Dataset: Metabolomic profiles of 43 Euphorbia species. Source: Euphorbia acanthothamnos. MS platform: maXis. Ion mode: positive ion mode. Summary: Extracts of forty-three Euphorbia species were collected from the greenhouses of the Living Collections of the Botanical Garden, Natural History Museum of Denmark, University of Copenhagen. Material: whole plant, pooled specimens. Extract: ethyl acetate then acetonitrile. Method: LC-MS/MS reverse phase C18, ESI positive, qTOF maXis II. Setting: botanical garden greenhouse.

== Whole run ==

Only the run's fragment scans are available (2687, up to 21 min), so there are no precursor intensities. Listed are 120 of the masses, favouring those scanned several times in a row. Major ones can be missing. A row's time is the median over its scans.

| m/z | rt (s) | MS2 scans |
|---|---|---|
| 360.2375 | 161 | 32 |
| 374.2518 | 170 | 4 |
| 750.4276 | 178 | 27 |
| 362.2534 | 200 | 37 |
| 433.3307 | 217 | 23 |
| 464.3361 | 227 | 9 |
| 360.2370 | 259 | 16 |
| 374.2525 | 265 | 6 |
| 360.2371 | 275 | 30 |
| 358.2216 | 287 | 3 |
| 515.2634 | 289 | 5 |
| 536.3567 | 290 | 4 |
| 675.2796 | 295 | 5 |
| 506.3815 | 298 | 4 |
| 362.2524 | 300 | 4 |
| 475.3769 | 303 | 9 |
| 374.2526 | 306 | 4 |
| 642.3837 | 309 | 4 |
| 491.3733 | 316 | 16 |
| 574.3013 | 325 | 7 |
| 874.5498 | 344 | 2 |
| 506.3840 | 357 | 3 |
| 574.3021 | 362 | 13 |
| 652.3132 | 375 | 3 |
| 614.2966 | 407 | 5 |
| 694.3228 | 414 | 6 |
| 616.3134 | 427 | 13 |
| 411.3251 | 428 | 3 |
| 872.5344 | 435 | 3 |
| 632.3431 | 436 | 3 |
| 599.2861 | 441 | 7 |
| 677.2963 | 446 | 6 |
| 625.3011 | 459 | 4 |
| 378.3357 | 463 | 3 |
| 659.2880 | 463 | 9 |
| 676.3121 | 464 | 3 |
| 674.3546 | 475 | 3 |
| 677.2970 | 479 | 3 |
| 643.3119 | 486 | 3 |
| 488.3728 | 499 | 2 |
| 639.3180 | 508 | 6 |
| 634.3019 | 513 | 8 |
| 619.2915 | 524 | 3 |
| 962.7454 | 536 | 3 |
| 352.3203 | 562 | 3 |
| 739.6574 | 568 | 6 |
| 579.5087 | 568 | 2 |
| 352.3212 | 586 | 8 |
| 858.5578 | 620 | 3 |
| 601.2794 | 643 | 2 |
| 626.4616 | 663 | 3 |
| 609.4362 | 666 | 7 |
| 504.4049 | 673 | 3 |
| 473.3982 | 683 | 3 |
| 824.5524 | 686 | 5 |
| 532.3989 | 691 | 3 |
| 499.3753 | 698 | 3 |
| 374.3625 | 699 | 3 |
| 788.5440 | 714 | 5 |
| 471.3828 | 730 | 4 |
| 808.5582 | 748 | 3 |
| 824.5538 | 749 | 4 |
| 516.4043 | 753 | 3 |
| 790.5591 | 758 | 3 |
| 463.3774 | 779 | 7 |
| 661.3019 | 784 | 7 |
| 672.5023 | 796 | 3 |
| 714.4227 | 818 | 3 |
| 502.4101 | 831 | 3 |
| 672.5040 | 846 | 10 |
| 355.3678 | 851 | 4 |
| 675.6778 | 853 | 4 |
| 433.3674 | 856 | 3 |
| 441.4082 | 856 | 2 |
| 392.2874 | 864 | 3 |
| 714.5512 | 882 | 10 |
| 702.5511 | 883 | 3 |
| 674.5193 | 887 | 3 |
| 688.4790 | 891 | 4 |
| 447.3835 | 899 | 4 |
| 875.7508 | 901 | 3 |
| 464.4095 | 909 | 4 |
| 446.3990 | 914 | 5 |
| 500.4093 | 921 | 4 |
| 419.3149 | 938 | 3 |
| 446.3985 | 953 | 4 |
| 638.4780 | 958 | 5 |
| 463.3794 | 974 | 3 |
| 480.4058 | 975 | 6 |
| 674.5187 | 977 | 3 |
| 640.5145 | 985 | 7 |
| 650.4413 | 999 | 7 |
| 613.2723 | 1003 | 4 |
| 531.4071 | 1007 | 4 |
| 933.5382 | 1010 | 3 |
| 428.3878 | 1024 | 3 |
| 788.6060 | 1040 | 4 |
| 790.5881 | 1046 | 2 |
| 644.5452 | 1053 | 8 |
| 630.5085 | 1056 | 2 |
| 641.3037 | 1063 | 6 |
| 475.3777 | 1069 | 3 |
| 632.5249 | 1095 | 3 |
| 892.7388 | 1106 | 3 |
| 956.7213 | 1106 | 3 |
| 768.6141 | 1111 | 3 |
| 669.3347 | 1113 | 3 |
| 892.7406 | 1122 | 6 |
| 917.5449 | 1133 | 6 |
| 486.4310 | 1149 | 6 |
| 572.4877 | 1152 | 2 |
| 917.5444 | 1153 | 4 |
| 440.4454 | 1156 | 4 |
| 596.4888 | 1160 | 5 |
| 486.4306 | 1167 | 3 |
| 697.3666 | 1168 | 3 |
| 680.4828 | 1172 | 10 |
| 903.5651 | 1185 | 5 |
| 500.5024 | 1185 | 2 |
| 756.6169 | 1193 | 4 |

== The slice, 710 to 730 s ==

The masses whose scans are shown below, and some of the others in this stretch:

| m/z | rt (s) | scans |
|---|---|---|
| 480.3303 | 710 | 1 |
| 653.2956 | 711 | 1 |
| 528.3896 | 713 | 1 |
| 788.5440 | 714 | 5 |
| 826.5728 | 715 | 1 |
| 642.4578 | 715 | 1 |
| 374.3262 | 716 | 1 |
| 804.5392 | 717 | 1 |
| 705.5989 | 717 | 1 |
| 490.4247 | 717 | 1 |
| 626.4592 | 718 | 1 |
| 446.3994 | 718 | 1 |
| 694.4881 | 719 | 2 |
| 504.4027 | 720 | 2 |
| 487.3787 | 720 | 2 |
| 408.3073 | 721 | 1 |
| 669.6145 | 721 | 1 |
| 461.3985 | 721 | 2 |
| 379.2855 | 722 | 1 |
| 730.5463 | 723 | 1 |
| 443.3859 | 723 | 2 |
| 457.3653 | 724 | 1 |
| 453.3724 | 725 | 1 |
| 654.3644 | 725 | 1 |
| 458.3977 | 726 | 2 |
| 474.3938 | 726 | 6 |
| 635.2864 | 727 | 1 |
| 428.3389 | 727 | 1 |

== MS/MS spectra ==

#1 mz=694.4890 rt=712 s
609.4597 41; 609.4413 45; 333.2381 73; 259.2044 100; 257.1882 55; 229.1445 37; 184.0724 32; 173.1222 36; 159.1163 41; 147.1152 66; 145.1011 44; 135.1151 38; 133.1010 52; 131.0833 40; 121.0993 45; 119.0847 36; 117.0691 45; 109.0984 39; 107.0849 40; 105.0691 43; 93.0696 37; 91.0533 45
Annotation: By mass alone: 159.1163 C12H15+, 147.1152 C11H15+, 133.1010 C10H13+, 119.0847 C9H11+, 117.0691 C9H9+, 107.0849 C8H11+, 105.0691 C8H9+, 93.0696 C7H9+, 91.0533 C7H7+. Possible markers: 91.0533 (benzyl or tropylium). No formula scored well. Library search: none.

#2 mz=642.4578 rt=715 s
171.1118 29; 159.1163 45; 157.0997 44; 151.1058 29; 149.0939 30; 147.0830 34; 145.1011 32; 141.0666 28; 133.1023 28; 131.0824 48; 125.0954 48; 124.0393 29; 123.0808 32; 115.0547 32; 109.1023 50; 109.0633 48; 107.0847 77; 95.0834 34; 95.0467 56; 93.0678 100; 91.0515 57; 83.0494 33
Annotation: Best ion formula, uncertain: C35H64NO9+.

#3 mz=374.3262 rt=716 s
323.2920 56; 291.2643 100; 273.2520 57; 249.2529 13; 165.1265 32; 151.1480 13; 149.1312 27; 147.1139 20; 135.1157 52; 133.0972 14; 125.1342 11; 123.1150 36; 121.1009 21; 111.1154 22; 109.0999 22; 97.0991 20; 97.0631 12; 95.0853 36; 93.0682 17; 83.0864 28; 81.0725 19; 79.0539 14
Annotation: By mass alone: 165.1265 C11H17O+, 149.1312 C11H17+, 135.1157 C10H15+, 109.0999 C8H13+, 95.0853 C7H11+, 79.0539 C6H7+. No formula scored well. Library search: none.

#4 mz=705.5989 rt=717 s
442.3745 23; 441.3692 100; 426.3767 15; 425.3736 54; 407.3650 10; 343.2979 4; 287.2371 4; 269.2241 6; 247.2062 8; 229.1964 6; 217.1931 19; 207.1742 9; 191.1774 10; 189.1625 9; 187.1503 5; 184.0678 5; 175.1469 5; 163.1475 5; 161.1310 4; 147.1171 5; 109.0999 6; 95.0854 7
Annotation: By mass alone: 163.1475 C12H19+, 109.0999 C8H13+, 95.0854 C7H11+. No formula scored well. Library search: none.

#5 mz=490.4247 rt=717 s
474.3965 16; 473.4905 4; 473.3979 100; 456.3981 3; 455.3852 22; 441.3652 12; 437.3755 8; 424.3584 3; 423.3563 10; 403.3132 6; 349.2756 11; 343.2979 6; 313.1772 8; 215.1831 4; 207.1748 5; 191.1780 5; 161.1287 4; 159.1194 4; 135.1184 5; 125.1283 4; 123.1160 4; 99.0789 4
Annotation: The ion is C31H56NO3+.
Assigned peaks:
473.3979: C31H53O3+ (loss of NH3)
455.3852: C31H51O2+ (loss of H2O + NH3)
437.3755: C31H49O+ (loss of 2 H2O + NH3)
343.2979: C24H39O+
191.1780: C14H23+
123.1160: C9H15+
99.0789: C6H11O+

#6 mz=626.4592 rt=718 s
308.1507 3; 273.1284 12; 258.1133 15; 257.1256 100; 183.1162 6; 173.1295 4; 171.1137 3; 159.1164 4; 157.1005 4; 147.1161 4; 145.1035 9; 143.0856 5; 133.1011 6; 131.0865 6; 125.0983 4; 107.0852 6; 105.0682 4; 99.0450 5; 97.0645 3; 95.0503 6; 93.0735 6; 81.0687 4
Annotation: By mass alone: 133.1011 C10H13+, 107.0852 C8H11+. No formula scored well. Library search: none.

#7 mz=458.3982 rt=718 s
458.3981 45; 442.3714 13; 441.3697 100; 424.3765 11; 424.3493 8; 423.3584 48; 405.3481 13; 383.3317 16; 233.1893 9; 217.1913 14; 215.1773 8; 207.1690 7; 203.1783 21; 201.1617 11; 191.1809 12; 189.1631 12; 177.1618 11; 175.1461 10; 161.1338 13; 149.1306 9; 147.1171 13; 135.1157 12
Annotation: Ion C30H52NO2+, likely [M+NH4]+ of C30H48O2; structure open. Likely class: Prenol lipids.
Assigned peaks:
458.3981: C30H52NO2+ precursor
441.3697: C30H49O2+ (loss of NH3)
423.3584: C30H47O+ (loss of H2O + NH3)
405.3481: C30H45+ (loss of 2 H2O + NH3)
233.1893: C16H25O+
215.1773: C16H23+
203.1783: C15H23+
201.1617: C15H21+
189.1631: C14H21+
177.1618: C13H21+
175.1461: C13H19+
149.1306: C11H17+
135.1157: C10H15+

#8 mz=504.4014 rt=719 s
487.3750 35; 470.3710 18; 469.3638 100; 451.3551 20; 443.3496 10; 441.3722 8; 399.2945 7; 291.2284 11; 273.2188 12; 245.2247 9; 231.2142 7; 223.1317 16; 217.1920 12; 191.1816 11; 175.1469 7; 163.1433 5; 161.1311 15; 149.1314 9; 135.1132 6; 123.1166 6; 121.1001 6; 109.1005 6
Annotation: Ion C31H54NO4+, likely [M+NH4]+ of C31H50O4; structure open.
Assigned peaks:
487.3750: C31H51O4+ (loss of NH3)
470.3710: C31H50O3+•
469.3638: C31H49O3+ (loss of H2O + NH3)
451.3551: C31H47O2+ (loss of 2 H2O + NH3)
443.3496: C29H47O3+ (loss of C2H7NO)
273.2188: C19H29O+
245.2247: C18H29+
223.1317: C13H19O3+
175.1469: C13H19+
149.1314: C11H17+
123.1166: C9H15+
109.1005: C8H13+

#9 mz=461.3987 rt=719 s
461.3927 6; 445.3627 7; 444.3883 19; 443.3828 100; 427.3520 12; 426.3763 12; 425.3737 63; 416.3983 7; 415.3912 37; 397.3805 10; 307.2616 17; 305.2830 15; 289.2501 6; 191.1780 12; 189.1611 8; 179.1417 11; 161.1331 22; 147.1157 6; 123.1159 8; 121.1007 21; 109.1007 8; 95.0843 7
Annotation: Ion C30H53O3+, likely [M+H]+ of C30H52O3; structure open.
Assigned peaks:
461.3927: C30H53O3+ precursor
425.3737: C30H49O+ (loss of 2 H2O)
415.3912: C29H51O+ (loss of CH2O2)
397.3805: C29H49+ (loss of CH2O2 + H2O)
307.2616: C20H35O2+
305.2830: C21H37O+
289.2501: C20H33O+
191.1780: C14H23+
179.1417: C12H19O+
147.1157: C11H15+
123.1159: C9H15+
109.1007: C8H13+
95.0843: C7H11+

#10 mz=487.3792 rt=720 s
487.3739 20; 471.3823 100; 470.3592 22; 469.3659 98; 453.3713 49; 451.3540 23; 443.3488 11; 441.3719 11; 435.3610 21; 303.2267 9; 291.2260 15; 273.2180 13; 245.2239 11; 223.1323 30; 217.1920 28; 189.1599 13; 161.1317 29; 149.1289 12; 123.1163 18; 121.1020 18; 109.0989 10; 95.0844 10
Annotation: The ion is C31H51O4+.

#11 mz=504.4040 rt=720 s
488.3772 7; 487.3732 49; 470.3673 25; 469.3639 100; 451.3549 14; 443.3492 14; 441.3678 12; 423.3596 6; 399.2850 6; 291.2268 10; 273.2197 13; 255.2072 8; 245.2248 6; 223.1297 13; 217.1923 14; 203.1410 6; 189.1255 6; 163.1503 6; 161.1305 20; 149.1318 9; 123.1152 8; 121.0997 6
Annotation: Ion C31H54NO4+, likely [M+NH4]+ of C31H50O4; structure open.
Assigned peaks:
487.3732: C31H51O4+ (loss of NH3)
469.3639: C31H49O3+ (loss of H2O + NH3)
451.3549: C31H47O2+ (loss of 2 H2O + NH3)
443.3492: C29H47O3+ (loss of C2H7NO)
423.3596: C30H47O+
273.2197: C19H29O+
245.2248: C18H29+
203.1410: C14H19O+
189.1255: C13H17O+
149.1318: C11H17+
123.1152: C9H15+

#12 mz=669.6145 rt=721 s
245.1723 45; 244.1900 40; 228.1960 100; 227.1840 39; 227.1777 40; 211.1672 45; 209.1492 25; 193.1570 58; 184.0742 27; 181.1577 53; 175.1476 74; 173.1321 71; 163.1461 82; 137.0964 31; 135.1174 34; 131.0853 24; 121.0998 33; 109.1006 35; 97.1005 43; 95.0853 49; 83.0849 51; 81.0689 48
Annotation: By mass alone: 173.1321 C13H17+, 131.0853 C10H11+, 109.1006 C8H13+, 97.1005 C7H13+, 95.0853 C7H11+, 83.0849 C6H11+, 81.0689 C6H9+. No formula scored well. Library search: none.

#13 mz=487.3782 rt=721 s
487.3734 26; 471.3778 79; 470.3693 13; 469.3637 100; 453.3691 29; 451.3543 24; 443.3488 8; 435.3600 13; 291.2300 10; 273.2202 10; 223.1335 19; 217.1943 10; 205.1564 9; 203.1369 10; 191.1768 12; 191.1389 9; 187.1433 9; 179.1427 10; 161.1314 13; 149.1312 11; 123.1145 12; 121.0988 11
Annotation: The ion is C31H51O4+.

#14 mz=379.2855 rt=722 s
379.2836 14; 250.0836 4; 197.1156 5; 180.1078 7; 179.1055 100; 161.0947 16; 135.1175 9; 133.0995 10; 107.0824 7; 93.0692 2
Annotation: Ion C23H39O4+, likely [M+H]+ of C23H38O4; structure open.
Assigned peaks:
379.2836: C23H39O4+ precursor
197.1156: C11H17O3+
179.1055: C11H15O2+
161.0947: C11H13O+
133.0995: C10H13+
Candidates for C23H38O4 [M+H]+, with the chance of each:
0.19 CCCCCCCCCCCC(=O)OC1CC(C)(C)C2=CC(=O)OC2(C)C1 (in silico)
0.81 none of these

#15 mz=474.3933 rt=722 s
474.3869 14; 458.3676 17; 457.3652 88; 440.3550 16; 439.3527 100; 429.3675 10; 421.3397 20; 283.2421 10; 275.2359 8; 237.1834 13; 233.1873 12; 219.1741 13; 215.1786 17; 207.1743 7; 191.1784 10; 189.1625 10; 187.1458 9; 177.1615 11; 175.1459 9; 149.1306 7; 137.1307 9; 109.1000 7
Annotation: The ion is C30H52NO3+. Another ion of the same compound would help confirm this.
Assigned peaks:
474.3869: C30H52NO3+ precursor
457.3652: C30H49O3+ (loss of NH3)
439.3527: C30H47O2+ (loss of H2O + NH3)
275.2359: C19H31O+
237.1834: C15H25O2+
215.1786: C16H23+
191.1784: C14H23+
189.1625: C14H21+
149.1306: C11H17+
137.1307: C10H17+
109.1000: C8H13+

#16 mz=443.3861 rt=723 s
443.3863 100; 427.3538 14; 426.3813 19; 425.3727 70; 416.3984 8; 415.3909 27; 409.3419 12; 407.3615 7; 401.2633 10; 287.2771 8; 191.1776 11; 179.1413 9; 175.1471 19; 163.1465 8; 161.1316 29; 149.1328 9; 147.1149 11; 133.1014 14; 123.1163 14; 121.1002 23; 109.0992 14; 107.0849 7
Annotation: The ion is C30H51O2+.
Assigned peaks:
443.3863: C30H51O2+ precursor
427.3538: C29H47O2+ (loss of CH4)
426.3813: C30H50O+•
415.3909: C29H51O+ (loss of CO)
191.1776: C14H23+
179.1413: C12H19O+
175.1471: C13H19+
163.1465: C12H19+
147.1149: C11H15+
123.1163: C9H15+
107.0849: C8H11+
Candidates for C30H50O2 [M+H]+, with the chance of each:
0.06 Betulin, C=C(C)C1CCC2(CO)CCC3(C)C(CCC4C5(C)CCC(O)C(C)(C)C5CCC43C)C12
0.04 3-epi-glochidiol, C=C(C)C1CCC2(C)CCC3(C)C(CCC4C5(C)C(O)CC(O)C(C)(C)C5CCC43C)C12
0.90 none of these

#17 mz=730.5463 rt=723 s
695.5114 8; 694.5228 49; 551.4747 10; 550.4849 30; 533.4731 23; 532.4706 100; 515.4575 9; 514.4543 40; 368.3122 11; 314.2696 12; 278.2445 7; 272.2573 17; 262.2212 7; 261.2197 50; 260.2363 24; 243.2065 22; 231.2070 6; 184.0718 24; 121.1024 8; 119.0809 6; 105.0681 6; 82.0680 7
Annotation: Best ion formula, uncertain: C40H76NO10+. Likely class: Sphingolipids.
Assigned peaks:
694.5228: C40H72NO8+ (loss of 2 H2O)
532.4706: C34H62NO3+
368.3122: C22H42NO3+
272.2573: C16H34NO2+
261.2197: C18H29O+
260.2363: C18H30N+

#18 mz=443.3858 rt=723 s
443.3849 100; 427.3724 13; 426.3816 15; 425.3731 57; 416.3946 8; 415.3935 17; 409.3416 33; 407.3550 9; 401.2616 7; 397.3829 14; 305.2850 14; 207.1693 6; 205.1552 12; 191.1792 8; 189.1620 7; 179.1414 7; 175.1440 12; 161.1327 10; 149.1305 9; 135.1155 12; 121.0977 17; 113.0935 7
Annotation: Best ion formula, uncertain: C30H51O2+. Another ion of the same compound would help confirm this.

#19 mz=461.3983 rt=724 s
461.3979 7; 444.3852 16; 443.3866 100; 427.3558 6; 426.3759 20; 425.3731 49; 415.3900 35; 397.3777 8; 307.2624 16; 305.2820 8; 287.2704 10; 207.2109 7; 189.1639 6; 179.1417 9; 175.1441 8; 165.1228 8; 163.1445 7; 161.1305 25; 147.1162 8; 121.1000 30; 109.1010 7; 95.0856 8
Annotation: Ion C30H53O3+, likely [M+H]+ of C30H52O3; structure open.
Assigned peaks:
461.3979: C30H53O3+ precursor
443.3866: C30H51O2+ (loss of H2O)
427.3558: C29H47O2+
415.3900: C29H51O+ (loss of CH2O2)
307.2624: C20H35O2+
305.2820: C21H37O+
287.2704: C21H35+
179.1417: C12H19O+
147.1162: C11H15+
109.1010: C8H13+
95.0856: C7H11+

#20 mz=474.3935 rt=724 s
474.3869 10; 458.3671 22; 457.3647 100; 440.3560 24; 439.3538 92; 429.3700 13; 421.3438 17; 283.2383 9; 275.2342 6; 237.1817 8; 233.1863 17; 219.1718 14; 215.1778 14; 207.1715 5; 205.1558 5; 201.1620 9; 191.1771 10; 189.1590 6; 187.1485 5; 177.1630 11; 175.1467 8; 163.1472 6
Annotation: Ion C30H52NO3+, likely [M+NH4]+ of C30H48O3; structure open.
Assigned peaks:
474.3869: C30H52NO3+ precursor
457.3647: C30H49O3+ (loss of NH3)
439.3538: C30H47O2+ (loss of H2O + NH3)
429.3700: C29H49O2+ (loss of CH3NO)
421.3438: C30H45O+ (loss of 2 H2O + NH3)
275.2342: C19H31O+
215.1778: C16H23+
201.1620: C15H21+
177.1630: C13H21+
175.1467: C13H19+
163.1472: C12H19+

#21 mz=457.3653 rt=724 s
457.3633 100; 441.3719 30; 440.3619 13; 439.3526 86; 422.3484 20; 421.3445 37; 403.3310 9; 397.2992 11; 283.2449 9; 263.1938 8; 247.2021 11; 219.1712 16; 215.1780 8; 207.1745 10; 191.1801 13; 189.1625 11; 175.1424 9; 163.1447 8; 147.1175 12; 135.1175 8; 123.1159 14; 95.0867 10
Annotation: The ion is C30H49O3+. A better scan would help confirm this.
Assigned peaks:
457.3633: C30H49O3+ precursor
440.3619: C30H48O2+•
439.3526: C30H47O2+ (loss of H2O)
421.3445: C30H45O+ (loss of 2 H2O)
215.1780: C16H23+
189.1625: C14H21+
123.1159: C9H15+

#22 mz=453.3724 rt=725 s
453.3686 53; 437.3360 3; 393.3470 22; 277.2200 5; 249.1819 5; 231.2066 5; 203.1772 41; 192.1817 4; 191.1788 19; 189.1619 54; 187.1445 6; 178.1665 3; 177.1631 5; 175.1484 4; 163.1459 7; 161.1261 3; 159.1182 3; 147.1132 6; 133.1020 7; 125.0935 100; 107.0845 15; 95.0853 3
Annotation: The ion is C31H49O2+. Likely class: Prenol lipids.
Assigned peaks:
453.3686: C31H49O2+ precursor
203.1772: C15H23+
191.1788: C14H23+
189.1619: C14H21+
177.1631: C13H21+
107.0845: C8H11+

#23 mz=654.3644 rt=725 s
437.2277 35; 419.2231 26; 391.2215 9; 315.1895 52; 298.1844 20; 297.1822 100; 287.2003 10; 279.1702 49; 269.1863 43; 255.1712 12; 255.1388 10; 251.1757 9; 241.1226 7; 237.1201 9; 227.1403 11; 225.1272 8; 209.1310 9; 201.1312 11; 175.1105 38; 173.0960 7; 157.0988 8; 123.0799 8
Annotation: By mass alone: 123.0799 C8H11O+. No formula scored well. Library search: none.

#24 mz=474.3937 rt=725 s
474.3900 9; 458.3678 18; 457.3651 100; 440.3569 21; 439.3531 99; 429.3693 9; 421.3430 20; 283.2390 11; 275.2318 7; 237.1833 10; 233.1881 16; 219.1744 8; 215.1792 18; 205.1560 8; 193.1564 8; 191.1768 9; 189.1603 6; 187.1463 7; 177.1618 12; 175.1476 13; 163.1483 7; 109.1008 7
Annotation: Ion C30H52NO3+, likely [M+NH4]+ of C30H48O3; structure open.
Assigned peaks:
474.3900: C30H52NO3+ precursor
457.3651: C30H49O3+ (loss of NH3)
439.3531: C30H47O2+ (loss of H2O + NH3)
429.3693: C29H49O2+ (loss of CH3NO)
421.3430: C30H45O+ (loss of 2 H2O + NH3)
283.2390: C21H31+
237.1833: C15H25O2+
233.1881: C16H25O+
187.1463: C14H19+
177.1618: C13H21+
175.1476: C13H19+
109.1008: C8H13+

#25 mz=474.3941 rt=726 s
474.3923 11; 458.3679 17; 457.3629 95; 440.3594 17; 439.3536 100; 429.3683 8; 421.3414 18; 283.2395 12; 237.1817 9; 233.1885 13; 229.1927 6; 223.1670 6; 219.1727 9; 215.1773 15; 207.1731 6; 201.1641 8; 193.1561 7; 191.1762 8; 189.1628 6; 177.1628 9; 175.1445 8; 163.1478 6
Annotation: Ion C30H52NO3+, likely [M+NH4]+ of C30H48O3; structure open.
Assigned peaks:
474.3923: C30H52NO3+ precursor
457.3629: C30H49O3+ (loss of NH3)
439.3536: C30H47O2+ (loss of H2O + NH3)
429.3683: C29H49O2+ (loss of CH3NO)
283.2395: C21H31+
233.1885: C16H25O+
229.1927: C17H25+
223.1670: C14H23O2+
219.1727: C15H23O+
215.1773: C16H23+
207.1731: C14H23O+
189.1628: C14H21+
177.1628: C13H21+
163.1478: C12H19+

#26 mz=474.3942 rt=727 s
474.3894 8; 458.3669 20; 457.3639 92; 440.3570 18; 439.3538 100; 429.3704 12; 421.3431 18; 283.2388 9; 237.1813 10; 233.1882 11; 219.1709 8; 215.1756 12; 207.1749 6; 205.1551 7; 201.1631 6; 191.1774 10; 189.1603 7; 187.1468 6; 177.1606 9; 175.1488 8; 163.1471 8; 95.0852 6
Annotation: Ion C30H52NO3+, likely [M+NH4]+ of C30H48O3; structure open.
Assigned peaks:
474.3894: C30H52NO3+ precursor
457.3639: C30H49O3+ (loss of NH3)
439.3538: C30H47O2+ (loss of H2O + NH3)
429.3704: C29H49O2+ (loss of CH3NO)
421.3431: C30H45O+ (loss of 2 H2O + NH3)
233.1882: C16H25O+
201.1631: C15H21+
191.1774: C14H23+
187.1468: C14H19+
163.1471: C12H19+
95.0852: C7H11+

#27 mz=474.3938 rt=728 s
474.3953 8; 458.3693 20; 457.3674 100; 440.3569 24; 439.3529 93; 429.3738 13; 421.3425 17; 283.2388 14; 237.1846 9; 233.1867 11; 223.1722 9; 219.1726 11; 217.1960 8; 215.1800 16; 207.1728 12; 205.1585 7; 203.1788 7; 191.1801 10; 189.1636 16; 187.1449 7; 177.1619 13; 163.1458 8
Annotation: Best ion formula, uncertain: C30H52NO3+. Another ion of the same compound would help confirm this.

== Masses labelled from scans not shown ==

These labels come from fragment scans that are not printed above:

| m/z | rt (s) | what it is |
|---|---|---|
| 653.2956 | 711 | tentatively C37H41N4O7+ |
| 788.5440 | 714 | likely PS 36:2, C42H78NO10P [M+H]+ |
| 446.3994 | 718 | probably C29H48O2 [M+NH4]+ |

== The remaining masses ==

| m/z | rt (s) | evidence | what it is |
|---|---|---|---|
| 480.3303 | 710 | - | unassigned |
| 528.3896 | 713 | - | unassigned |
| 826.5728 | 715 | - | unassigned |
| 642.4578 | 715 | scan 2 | tentatively C35H64NO9+ |
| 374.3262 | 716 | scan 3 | unassigned |
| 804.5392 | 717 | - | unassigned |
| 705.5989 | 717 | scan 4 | unassigned |
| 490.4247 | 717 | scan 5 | C31H56NO3+ |
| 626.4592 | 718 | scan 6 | unassigned |
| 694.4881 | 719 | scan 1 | unassigned |
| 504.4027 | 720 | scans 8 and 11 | probably C31H50O4 [M+NH4]+ |
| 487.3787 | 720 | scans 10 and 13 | probably C31H51O4+ |
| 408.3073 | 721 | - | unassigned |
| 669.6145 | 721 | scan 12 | unassigned |
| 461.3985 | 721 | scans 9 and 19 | probably C30H52O3 [M+H]+ |
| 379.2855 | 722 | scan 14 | probably C23H38O4 [M+H]+ |
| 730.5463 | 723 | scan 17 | tentatively C40H76NO10+ |
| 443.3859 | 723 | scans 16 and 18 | C30H51O2+ |
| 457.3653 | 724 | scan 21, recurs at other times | probably C30H49O3+ (perhaps background, or a peak's tail) |
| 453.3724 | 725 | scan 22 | C31H49O2+ |
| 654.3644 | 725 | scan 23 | unassigned |
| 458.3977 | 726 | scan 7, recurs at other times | probably C30H48O2 [M+NH4]+ (perhaps background, or a peak's tail) |
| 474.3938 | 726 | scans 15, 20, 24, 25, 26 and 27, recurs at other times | probably C30H48O3 [M+NH4]+ (perhaps background, or a peak's tail) |
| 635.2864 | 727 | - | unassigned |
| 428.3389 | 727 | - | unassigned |